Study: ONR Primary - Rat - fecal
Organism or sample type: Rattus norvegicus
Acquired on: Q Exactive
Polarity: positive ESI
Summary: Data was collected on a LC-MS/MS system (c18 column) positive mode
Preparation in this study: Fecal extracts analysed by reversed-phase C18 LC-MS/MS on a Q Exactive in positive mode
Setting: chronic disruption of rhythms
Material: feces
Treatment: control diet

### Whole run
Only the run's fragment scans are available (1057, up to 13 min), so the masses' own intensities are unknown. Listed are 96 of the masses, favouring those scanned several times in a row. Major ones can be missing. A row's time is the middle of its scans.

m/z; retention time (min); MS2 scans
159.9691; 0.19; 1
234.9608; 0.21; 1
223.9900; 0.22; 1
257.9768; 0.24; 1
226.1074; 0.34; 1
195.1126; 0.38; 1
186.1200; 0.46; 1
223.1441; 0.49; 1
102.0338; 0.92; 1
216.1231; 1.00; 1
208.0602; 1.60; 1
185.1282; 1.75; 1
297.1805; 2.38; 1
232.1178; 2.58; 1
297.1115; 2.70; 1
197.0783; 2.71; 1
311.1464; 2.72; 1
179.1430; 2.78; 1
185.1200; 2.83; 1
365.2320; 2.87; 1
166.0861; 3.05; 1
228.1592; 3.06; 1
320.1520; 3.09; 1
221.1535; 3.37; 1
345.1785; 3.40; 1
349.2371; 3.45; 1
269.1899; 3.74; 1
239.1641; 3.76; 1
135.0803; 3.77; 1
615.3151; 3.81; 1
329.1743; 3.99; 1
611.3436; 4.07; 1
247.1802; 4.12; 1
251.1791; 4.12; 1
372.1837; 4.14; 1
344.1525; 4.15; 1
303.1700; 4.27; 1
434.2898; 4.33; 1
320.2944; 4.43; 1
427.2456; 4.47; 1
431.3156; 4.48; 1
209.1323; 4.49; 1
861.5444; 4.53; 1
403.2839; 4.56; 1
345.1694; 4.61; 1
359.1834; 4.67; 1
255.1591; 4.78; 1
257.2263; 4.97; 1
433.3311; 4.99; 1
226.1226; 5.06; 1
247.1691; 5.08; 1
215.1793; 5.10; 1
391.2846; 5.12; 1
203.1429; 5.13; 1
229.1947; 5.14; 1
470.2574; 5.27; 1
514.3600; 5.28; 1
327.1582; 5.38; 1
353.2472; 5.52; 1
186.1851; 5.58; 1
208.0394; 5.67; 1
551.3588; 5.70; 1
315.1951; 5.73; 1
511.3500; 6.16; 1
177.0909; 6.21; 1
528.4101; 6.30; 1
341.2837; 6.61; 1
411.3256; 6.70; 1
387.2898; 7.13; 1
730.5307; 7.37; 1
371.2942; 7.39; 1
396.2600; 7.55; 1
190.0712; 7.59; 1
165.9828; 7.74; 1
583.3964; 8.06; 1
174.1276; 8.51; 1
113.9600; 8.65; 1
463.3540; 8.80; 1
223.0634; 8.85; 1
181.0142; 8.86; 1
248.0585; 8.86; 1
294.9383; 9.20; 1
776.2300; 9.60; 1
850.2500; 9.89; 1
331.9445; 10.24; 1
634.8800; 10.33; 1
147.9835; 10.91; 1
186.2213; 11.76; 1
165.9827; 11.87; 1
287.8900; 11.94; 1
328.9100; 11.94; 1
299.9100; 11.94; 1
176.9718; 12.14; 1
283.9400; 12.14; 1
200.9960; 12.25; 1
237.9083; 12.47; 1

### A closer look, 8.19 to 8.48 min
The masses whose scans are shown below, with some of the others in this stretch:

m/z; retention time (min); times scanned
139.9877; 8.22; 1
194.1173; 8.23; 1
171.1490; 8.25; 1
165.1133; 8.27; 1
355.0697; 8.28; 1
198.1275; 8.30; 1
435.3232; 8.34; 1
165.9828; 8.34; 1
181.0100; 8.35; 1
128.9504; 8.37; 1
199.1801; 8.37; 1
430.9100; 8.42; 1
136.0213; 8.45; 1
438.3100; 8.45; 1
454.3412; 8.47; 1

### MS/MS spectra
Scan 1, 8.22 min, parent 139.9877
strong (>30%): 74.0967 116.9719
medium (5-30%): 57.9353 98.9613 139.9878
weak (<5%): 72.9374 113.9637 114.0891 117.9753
Likely inorganic or metal-containing ion. This scan alone may not settle the call.

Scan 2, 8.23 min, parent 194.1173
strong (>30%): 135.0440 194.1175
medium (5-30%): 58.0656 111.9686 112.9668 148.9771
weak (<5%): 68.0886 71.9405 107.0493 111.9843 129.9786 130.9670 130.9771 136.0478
C11H16NO2+; most likely C11H16NO2 as [M]+. No structure assigned.
Assigned peaks:
194.1175 C11H16NO2+ (precursor)
135.0440 C8H7O2+
107.0493 C7H7O+
58.0656 C3H8N+
Candidates for C11H16NO2 [M]+, with the chance of each:
(4-carboxyphenyl)methyl-trimethylazanium, C[N+](C)(C)Cc1ccc(C(=O)O)cc1: 0.53
other: 0.47

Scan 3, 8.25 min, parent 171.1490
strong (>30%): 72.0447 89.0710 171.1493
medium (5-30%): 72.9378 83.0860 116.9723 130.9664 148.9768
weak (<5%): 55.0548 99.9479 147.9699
[M+H]+ of C9H18N2O; best candidate, uncertain: 3-Cyclohexyl-1,1-dimethylurea, CN(C)C(=O)NC1CCCCC1.
Assigned peaks:
171.1493 C9H19N2O+ (precursor)
89.0710 C3H9N2O+
83.0860 C6H11+
72.0447 C3H6NO+
Candidates for C9H18N2O [M+H]+, with the chance of each:
3-Cyclohexyl-1,1-dimethylurea, CN(C)C(=O)NC1CCCCC1: 0.59
other: 0.41

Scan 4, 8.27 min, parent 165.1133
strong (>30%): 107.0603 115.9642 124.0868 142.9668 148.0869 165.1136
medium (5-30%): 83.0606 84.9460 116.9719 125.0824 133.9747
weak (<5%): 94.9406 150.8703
Best ion formula, uncertain: C8H13N4+.

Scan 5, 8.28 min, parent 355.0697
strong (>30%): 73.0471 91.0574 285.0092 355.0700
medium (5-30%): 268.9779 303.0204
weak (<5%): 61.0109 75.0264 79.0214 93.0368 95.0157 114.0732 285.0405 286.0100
Likely siloxane background ion.

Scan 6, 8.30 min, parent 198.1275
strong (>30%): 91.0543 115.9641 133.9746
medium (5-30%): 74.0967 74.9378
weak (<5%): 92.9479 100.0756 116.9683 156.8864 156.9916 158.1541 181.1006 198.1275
Composition C14H16N+; not identified further. Much of the strong signal is not assigned to this ion.

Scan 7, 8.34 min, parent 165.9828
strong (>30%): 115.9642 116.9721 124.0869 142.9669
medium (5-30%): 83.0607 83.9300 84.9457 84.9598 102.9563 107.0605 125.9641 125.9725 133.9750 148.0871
Likely inorganic or metal-containing ion.

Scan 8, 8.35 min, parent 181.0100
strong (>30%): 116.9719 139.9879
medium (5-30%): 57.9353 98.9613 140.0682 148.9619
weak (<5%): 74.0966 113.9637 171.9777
Likely inorganic or metal-containing ion.

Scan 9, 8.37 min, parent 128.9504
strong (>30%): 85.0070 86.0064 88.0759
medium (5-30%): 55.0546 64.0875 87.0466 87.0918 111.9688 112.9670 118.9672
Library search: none. No formula scored well.

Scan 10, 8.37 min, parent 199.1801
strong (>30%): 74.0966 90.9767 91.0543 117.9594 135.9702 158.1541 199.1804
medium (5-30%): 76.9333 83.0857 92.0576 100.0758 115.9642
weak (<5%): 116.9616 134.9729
Best ion formula, uncertain: C11H23N2O+. Much of the strong signal is not assigned to this ion.

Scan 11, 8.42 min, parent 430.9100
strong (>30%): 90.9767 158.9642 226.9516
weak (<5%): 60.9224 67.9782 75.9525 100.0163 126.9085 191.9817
Likely salt cluster ion.

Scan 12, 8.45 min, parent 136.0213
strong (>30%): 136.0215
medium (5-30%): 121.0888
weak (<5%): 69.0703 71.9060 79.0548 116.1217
Best ion formula, uncertain: C7H6NS+.

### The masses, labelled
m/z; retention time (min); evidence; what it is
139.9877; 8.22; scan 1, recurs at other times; probably an inorganic or metal-containing ion (perhaps background, or a peak's tail)
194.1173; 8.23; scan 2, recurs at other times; probably C11H16NO2 [M]+ (perhaps background, or a peak's tail)
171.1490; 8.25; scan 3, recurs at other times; tentatively 3-Cyclohexyl-1,1-dimethylurea, C9H18N2O [M+H]+ (perhaps background, or a peak's tail)
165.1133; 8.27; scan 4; tentatively C8H13N4+
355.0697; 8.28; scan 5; probably a siloxane background ion
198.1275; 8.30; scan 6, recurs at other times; probably C14H16N+ (the spectrum may be mixed) (perhaps background, or a peak's tail)
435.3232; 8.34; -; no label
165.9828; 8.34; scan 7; probably an inorganic or metal-containing ion
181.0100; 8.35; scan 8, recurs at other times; probably an inorganic or metal-containing ion (perhaps background, or a peak's tail)
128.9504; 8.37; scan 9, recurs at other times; no label (perhaps background, or a peak's tail)
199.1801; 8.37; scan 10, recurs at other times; tentatively C11H23N2O+ (the spectrum may be mixed) (perhaps background, or a peak's tail)
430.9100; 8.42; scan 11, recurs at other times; probably a salt cluster ion (perhaps background, or a peak's tail)
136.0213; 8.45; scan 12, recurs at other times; tentatively C7H6NS+ (perhaps background, or a peak's tail)
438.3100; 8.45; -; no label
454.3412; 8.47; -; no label